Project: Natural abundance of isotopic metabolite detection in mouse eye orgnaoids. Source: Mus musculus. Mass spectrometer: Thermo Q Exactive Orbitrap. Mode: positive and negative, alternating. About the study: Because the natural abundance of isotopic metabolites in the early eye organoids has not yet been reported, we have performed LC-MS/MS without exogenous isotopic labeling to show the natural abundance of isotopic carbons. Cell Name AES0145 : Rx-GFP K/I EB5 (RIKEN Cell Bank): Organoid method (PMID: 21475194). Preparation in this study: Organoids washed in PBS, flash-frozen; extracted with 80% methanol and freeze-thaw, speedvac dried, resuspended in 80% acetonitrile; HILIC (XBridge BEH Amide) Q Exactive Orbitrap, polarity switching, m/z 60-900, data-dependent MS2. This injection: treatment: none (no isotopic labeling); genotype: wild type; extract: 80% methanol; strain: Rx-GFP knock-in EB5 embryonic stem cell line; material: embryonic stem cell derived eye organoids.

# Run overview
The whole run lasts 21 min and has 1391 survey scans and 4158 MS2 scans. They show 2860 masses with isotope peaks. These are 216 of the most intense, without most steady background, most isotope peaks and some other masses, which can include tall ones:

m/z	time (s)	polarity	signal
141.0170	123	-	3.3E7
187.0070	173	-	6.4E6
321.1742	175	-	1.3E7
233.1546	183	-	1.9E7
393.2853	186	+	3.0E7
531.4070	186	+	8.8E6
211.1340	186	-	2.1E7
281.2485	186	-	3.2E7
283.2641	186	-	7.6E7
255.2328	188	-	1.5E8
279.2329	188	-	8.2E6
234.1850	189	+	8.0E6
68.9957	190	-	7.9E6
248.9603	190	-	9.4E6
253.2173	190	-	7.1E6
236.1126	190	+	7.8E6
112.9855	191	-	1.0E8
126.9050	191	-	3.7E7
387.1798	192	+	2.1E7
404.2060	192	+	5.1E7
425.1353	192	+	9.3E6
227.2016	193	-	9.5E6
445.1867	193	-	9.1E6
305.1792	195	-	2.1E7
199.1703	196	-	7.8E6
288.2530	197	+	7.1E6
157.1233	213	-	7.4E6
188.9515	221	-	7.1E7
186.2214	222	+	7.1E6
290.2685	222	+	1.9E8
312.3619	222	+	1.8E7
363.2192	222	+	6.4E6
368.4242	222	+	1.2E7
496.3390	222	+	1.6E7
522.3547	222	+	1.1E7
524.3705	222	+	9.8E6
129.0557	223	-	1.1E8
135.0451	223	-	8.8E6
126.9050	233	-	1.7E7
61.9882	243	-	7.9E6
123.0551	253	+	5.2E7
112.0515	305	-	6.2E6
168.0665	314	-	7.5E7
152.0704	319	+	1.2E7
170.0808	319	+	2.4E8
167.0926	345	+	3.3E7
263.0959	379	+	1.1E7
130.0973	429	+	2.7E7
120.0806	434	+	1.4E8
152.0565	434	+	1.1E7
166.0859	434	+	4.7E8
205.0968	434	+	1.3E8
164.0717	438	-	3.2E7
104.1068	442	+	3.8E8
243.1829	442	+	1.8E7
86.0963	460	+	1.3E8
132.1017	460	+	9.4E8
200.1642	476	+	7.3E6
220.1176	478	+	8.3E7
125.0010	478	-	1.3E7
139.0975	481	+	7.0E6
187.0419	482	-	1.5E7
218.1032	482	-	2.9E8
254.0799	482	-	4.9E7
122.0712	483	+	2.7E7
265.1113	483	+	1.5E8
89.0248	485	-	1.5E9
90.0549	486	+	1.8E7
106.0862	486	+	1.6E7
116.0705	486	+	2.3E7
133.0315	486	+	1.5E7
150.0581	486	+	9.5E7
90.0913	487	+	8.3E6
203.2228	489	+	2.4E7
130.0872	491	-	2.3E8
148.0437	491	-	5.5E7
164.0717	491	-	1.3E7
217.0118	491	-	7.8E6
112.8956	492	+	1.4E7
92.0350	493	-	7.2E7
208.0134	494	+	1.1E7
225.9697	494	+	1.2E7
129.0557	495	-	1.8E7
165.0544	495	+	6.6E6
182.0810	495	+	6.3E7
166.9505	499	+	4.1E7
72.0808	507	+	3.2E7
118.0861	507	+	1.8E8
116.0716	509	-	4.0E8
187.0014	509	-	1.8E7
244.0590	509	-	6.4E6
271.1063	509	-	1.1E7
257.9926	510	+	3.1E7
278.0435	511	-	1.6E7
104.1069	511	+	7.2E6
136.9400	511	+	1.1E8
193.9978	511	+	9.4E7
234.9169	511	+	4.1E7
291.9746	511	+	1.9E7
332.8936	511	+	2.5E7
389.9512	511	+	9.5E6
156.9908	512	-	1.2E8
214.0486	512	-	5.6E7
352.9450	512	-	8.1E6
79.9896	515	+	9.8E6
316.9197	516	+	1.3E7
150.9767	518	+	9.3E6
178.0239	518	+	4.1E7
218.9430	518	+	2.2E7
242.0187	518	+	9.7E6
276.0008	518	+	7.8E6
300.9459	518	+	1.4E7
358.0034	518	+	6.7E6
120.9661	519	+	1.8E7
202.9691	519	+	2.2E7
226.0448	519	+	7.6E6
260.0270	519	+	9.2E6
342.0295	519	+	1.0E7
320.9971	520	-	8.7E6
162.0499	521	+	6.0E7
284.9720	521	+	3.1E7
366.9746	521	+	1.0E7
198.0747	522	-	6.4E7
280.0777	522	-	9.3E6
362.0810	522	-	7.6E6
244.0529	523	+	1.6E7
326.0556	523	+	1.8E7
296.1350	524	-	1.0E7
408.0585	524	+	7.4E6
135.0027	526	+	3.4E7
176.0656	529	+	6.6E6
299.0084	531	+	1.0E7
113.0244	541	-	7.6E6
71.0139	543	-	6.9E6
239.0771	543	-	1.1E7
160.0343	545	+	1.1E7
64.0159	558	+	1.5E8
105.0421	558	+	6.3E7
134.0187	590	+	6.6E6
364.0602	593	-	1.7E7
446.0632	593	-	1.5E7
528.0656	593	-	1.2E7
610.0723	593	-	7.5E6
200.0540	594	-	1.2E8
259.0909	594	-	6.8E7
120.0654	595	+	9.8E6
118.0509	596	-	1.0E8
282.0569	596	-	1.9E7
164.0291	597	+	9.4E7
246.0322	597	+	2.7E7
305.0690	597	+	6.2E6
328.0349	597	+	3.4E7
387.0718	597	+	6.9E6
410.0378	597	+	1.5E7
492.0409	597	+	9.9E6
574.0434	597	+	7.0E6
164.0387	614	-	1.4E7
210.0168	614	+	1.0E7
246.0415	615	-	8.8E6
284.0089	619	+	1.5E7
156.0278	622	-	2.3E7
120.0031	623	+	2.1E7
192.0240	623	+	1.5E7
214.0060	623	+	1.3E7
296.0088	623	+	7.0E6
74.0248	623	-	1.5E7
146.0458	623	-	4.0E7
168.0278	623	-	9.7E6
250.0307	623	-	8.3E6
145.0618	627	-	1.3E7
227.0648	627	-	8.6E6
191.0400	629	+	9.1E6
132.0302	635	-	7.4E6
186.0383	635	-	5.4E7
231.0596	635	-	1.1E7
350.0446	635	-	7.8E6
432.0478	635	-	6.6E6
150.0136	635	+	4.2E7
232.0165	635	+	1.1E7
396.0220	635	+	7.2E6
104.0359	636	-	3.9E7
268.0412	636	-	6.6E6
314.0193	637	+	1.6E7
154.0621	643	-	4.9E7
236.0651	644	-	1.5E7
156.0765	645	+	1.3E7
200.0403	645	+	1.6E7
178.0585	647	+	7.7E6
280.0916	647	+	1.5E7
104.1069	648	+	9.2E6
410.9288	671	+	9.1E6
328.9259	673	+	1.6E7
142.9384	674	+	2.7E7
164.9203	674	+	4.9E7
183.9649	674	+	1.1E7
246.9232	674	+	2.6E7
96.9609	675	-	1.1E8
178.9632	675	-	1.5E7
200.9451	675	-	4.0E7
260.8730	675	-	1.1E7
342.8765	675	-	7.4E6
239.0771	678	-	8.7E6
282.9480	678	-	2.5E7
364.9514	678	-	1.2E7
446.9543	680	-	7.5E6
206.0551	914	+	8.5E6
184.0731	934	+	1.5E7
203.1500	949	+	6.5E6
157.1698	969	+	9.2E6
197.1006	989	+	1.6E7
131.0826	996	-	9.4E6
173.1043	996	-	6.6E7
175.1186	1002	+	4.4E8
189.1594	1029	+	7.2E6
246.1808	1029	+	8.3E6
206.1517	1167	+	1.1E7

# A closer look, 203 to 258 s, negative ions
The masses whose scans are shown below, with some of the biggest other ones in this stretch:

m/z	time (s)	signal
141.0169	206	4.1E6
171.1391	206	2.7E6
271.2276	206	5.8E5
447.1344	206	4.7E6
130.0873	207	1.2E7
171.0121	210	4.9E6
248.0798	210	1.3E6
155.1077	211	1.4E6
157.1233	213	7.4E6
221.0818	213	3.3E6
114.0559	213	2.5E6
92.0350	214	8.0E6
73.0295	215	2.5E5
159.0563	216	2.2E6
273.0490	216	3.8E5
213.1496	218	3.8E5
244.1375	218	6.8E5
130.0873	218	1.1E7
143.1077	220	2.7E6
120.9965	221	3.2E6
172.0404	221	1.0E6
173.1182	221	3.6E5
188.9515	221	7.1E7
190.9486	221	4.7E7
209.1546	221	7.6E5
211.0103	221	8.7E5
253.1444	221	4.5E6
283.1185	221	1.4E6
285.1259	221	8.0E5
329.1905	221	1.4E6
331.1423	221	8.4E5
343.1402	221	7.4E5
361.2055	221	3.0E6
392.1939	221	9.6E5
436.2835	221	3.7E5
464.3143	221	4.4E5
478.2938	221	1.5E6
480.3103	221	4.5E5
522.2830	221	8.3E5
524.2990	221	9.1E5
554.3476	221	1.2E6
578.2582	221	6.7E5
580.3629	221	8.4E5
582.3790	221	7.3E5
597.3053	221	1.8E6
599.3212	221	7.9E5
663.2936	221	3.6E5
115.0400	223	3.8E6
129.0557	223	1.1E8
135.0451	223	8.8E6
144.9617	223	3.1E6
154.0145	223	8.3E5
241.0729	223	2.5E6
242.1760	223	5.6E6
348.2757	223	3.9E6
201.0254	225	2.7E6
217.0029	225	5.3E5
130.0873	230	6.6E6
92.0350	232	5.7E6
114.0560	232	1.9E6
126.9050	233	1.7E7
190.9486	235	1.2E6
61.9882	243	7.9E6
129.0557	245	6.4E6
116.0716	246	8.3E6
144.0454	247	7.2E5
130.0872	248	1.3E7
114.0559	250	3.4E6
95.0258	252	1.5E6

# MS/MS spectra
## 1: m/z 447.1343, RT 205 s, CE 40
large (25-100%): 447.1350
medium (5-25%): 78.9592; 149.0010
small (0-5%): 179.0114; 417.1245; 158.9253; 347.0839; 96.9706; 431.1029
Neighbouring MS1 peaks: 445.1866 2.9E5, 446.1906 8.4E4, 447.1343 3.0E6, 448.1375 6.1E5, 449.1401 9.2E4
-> Ion formula probably C19H29O8P2-. Confidence 0.57.
Assigned peaks:
  m/z 447.1350 C19H29O8P2- precursor
  m/z 431.1029 C18H25O8P2- (CH4 lost)
  m/z 417.1245 C18H27O7P2- (CH2O lost)
  m/z 179.0114 C5H8O5P-
  m/z 149.0010 C4H6O4P-
  m/z 78.9592 O3P-
Chance of each structure for C19H30O8P2 [M-H]-:
  CC(C)(C)c1ccc(OP2(=O)OCC3(COP(=O)(O)OC3)CO2)c(C(C)(C)C)c1: 0.47
  something else: 0.53

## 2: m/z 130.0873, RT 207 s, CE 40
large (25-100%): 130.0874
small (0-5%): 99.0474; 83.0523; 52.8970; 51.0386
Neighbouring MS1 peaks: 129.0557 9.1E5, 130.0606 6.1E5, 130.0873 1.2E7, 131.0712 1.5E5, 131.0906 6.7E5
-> Ion formula C6H12NO2-; adduct and structure open.

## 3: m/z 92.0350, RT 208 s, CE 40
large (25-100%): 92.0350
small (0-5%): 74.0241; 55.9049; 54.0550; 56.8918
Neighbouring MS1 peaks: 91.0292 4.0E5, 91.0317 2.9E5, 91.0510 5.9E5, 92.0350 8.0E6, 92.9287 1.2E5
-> Ion formula probably C2H6NO3-. This scan alone may not settle the call.

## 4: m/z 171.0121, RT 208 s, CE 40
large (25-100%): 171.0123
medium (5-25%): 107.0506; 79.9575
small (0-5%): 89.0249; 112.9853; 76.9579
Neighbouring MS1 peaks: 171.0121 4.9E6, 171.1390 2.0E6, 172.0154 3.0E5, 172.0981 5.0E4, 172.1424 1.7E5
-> Tentatively p-Toluenesulfonic acid, Cc1ccc(S(=O)(=O)O)cc1 (C7H8O3S, [M-H]-). Confidence 0.52. Class: Benzene and substituted derivatives.
Assigned peaks:
  m/z 171.0123 C7H7O3S- precursor
  m/z 107.0506 C7H7O- (O2S lost)
  m/z 89.0249 C3H5O3- (C4H2S lost)
Chance of each structure for C7H8O3S [M-H]-:
  p-Toluenesulfonic acid, Cc1ccc(S(=O)(=O)O)cc1: 0.52
  2-Methylbenzenesulfonic acid, Cc1ccccc1S(=O)(=O)O: 0.23
  3-methylbenzenesulfonic acid, Cc1cccc(S(=O)(=O)O)c1: 0.07
  cyclohepta-1,3,6-triene-1-sulfonic acid, O=S(=O)(O)C1=CC=CCC=C1: 0.03
  something else: 0.15

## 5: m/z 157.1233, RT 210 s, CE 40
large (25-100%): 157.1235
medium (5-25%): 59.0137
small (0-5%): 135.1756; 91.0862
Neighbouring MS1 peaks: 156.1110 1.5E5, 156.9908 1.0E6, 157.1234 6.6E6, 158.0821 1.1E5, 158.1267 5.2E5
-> Ion C9H17O2-, likely [M-H]- of C9H18O2; structure open. Confidence 0.81.
Assigned peaks:
  m/z 157.1235 C9H17O2- precursor
  m/z 59.0137 C2H3O2- (C7H14 lost)
Chance of each structure for C9H18O2 [M-H]-:
  Heptyl acetate, CCCCCCCOC(C)=O: 0.26
  something else: 0.74

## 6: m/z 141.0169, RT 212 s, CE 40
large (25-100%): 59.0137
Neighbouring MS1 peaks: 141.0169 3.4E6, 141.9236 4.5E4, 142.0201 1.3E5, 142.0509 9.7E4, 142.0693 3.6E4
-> Ion formula probably C4H6NaO4-. Another ion of the same compound would help confirm this. Confidence 0.90.
Assigned peaks:
  m/z 59.0137 C2H3O2- (C2H3NaO2 lost)

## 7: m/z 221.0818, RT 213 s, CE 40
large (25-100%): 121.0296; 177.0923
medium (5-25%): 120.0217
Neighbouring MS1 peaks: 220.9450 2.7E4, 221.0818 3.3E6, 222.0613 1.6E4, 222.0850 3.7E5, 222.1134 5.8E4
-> Ion C12H13O4-, likely [M-H]- of C12H14O4; structure open. Confidence 1.00.
Assigned peaks:
  m/z 177.0923 C11H13O2- (CO2 lost)
  m/z 121.0296 C7H5O2-
  m/z 120.0217 C7H4O2-•
Chance of each structure for C12H14O4 [M-H]-:
  4-butoxycarbonylbenzoic acid, CCCCOC(=O)c1ccc(C(=O)O)cc1: 0.12
  something else: 0.88

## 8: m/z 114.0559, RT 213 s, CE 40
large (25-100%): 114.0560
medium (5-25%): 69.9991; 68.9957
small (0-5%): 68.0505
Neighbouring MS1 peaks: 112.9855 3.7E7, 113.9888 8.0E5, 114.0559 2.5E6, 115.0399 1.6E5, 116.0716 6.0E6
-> Ion formula probably C5H8NO2-.

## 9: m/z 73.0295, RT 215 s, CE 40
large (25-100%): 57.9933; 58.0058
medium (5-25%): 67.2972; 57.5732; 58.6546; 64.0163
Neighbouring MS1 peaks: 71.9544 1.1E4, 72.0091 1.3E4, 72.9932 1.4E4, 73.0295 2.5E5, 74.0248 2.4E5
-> Ion C3H5O2-, likely [M-H]- of C3H6O2; structure open. Some main peaks are unassigned, so the spectrum may be mixed.

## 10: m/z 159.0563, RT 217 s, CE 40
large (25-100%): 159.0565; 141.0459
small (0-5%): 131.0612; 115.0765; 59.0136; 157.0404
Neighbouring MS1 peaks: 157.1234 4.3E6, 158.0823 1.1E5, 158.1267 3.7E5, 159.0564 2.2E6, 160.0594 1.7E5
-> Ion C9H7N2O-, likely [M-H]- of C9H8N2O; structure open. Confidence 0.89.
Assigned peaks:
  m/z 159.0565 C9H7N2O- precursor
  m/z 141.0459 C9H5N2- (H2O lost)
  m/z 131.0612 C8H7N2- (CO lost)
Chance of each structure for C9H8N2O [M-H]-:
  N-(4aH-isoquinolin-5-ylidene)hydroxylamine, ON=C1C=CC=C2C=NC=CC21: 0.07
  2-methyl-1H-pyrrolo[2,3-b]pyridine-3-carbaldehyde, Cc1[nH]c2ncccc2c1C=O: 0.03
  something else: 0.90

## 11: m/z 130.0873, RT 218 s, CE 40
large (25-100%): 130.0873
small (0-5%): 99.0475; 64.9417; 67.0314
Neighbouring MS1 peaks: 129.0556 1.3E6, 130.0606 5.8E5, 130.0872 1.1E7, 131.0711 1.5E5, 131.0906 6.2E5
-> Ion formula C6H12NO2-; adduct and structure open.

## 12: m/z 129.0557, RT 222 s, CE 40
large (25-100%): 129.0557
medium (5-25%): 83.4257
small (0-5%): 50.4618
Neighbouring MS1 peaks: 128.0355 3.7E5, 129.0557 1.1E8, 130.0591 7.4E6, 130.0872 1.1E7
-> Ion formula C6H9O3-; adduct and structure open. This scan alone may not settle the call.

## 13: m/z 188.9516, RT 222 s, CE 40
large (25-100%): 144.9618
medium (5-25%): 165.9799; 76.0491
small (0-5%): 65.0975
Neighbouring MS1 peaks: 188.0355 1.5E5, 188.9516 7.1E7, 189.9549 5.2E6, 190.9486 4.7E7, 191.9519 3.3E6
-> Ion C7H3Cl2O2-, likely [M-H]- of C7H4Cl2O2; structure open. Confidence 0.99.
Assigned peaks:
  m/z 144.9618 C6H3Cl2- (CO2 lost)
Chance of each structure for C7H4Cl2O2 [M-H]-:
  2,4-Dichlorobenzoic acid, O=C(O)c1ccc(Cl)cc1Cl: 0.41
  2,5-dichlorobenzoic acid, O=C(O)c1cc(Cl)ccc1Cl: 0.13
  3,4-dichlorobenzoic acid, O=C(O)c1ccc(Cl)c(Cl)c1: 0.13
  something else: 0.33

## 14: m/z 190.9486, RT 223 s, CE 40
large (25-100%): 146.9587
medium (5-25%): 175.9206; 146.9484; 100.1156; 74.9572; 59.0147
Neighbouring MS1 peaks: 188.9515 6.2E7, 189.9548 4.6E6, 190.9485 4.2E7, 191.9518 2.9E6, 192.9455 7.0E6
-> Ion formula probably C7H3Cl2O2-. The selected precursor is its M+2 isotope peak.

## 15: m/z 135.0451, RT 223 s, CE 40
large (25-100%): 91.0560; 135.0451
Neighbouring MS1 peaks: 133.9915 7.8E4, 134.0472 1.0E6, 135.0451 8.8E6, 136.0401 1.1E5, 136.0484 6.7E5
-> Ion C8H7O2-, likely [M-H]- of C8H8O2; structure open. Confidence 0.94.
Assigned peaks:
  m/z 135.0451 C8H7O2- precursor
  m/z 91.0560 C7H7- (CO2 lost)

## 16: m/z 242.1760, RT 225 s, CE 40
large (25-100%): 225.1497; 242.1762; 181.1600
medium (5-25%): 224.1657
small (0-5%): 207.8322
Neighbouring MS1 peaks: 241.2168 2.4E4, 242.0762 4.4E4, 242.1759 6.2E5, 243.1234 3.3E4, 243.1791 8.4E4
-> Ion C13H24NO3-, likely [M-H]- of C13H25NO3; structure open. Confidence 1.00.
Assigned peaks:
  m/z 242.1762 C13H24NO3- precursor
  m/z 225.1497 C13H21O3- (NH3 lost)
  m/z 224.1657 C13H22NO2- (H2O lost)
  m/z 181.1600 C12H21O- (CH3NO2 lost)
Chance of each structure for C13H25NO3 [M-H]-:
  13-amino-13-oxotridecanoic acid, NC(=O)CCCCCCCCCCCC(=O)O (in silico): 0.17
  something else: 0.83

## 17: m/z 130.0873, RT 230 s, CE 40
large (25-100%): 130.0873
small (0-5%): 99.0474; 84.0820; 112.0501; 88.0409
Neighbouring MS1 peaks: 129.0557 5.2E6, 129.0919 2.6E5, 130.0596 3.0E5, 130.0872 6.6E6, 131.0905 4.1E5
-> Ion formula C6H12NO2-; adduct and structure open.

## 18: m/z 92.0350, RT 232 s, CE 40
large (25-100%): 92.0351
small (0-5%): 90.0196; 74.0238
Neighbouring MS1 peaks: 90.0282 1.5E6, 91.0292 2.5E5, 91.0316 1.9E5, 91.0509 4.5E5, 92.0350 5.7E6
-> Ion formula probably C2H6NO3-.

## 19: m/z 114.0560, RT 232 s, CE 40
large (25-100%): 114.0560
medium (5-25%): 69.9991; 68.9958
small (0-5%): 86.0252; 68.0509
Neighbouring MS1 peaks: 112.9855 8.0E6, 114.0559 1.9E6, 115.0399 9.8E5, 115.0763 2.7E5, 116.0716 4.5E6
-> Ion formula C5H8NO2-; adduct and structure open. This scan alone may not settle the call.

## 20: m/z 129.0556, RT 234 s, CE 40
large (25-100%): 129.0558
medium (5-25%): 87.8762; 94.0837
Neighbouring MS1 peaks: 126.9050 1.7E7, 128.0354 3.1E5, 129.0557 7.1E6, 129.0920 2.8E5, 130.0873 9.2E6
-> Ion formula probably C6H9O3-. This scan alone may not settle the call.

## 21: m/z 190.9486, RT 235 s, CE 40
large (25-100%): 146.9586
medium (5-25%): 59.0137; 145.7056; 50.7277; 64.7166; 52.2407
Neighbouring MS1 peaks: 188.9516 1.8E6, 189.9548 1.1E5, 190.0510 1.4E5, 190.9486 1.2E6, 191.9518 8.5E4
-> Ion formula probably C7H3Cl2O2-. The selected precursor is its M+2 isotope peak.

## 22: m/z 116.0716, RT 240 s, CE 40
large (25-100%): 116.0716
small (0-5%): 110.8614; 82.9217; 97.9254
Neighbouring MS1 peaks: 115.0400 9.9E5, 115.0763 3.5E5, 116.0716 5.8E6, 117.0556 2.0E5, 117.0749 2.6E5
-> Ion formula C5H10NO2-; adduct and structure open.

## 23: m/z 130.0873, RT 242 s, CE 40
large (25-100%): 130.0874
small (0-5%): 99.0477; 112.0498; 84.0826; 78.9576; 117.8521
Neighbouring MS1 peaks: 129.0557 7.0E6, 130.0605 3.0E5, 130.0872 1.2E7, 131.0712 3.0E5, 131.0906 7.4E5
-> Ion formula C6H12NO2-; adduct and structure open.

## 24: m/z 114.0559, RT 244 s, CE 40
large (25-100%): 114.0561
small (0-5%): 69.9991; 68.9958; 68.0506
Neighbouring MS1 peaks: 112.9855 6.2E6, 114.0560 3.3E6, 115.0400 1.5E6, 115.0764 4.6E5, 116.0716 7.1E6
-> Ion formula C5H8NO2-; adduct and structure open.

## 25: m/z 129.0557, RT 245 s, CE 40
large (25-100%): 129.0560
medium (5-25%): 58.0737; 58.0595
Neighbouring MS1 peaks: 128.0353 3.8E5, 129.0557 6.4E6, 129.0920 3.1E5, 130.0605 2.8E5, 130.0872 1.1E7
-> Ion formula probably C6H9O3-. This scan alone may not settle the call.

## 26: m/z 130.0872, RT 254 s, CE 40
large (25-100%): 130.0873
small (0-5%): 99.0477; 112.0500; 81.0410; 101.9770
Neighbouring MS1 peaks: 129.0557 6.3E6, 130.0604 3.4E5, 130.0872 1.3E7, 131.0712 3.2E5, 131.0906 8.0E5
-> Ion formula C6H12NO2-; adduct and structure open.

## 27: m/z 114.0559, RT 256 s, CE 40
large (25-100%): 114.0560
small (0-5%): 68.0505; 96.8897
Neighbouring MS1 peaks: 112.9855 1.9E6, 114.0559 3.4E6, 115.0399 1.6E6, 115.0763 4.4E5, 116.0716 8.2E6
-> Ion formula C5H8NO2-; adduct and structure open. This scan alone may not settle the call. Confidence 0.98.
Assigned peaks:
  m/z 114.0560 C5H8NO2- precursor
  m/z 68.0505 C4H6N- (CH2O2 lost)

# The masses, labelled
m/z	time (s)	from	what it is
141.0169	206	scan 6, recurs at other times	tentatively C4H6NaO4- (perhaps background, or a peak's tail)
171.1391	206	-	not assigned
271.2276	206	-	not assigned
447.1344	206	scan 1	tentatively C19H29O8P2-
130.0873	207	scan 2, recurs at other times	probably C6H12NO2- (perhaps background, or a peak's tail)
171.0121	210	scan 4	tentatively p-Toluenesulfonic acid, C7H8O3S [M-H]-, usually a lab contaminant
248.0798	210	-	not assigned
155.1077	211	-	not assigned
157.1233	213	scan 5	probably C9H18O2 [M-H]-
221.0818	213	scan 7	probably C12H14O4 [M-H]-
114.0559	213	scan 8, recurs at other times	tentatively C5H8NO2- (perhaps background, or a peak's tail)
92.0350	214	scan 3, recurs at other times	tentatively C2H6NO3- (perhaps background, or a peak's tail)
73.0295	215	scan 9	probably C3H6O2 [M-H]- (the spectrum may be mixed)
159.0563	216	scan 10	probably C9H8N2O [M-H]-
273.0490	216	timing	probably [M+CF3COO]- of the molecule that gives 159.0563 (C9H8N2O)
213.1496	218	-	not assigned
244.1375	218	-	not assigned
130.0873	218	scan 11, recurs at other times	probably C6H12NO2- (perhaps background, or a peak's tail)
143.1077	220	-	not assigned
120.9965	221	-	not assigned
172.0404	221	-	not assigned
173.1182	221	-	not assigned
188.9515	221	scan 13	probably C7H4Cl2O2 [M-H]-
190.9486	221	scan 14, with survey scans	probably an isotope peak of 188.9515
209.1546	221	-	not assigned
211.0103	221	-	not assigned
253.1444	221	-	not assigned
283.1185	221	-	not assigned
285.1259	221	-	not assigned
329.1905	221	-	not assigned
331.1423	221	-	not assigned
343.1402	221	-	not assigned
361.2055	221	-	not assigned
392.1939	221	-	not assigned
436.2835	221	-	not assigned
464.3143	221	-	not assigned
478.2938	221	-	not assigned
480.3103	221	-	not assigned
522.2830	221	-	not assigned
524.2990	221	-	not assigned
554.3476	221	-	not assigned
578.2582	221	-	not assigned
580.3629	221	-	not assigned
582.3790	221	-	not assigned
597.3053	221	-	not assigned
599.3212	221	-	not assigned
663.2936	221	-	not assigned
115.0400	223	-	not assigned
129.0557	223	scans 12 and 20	probably C6H9O3-
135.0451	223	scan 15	probably C8H8O2 [M-H]-
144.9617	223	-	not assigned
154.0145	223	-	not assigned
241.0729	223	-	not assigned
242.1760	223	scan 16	probably C13H25NO3 [M-H]-
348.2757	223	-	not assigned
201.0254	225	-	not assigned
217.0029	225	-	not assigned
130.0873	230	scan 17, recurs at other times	probably C6H12NO2- (perhaps background, or a peak's tail)
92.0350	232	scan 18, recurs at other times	tentatively C2H6NO3- (perhaps background, or a peak's tail)
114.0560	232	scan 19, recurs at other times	probably C5H8NO2- (perhaps background, or a peak's tail)
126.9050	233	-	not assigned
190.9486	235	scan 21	perhaps an isotope peak of C7H3Cl2O2-
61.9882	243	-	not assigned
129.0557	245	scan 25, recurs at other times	tentatively C6H9O3- (perhaps background, or a peak's tail)
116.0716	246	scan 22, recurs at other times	probably C5H10NO2- (perhaps background, or a peak's tail)
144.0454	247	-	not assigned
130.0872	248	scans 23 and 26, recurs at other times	probably C6H12NO2- (perhaps background, or a peak's tail)
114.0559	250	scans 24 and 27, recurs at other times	probably C5H8NO2- (perhaps background, or a peak's tail)
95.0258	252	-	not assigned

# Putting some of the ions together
- At 216 s, 2 masses probably come from one molecule, C9H8N2O: 159.0563 [M-H]- and 273.0490 [M+CF3COO]-.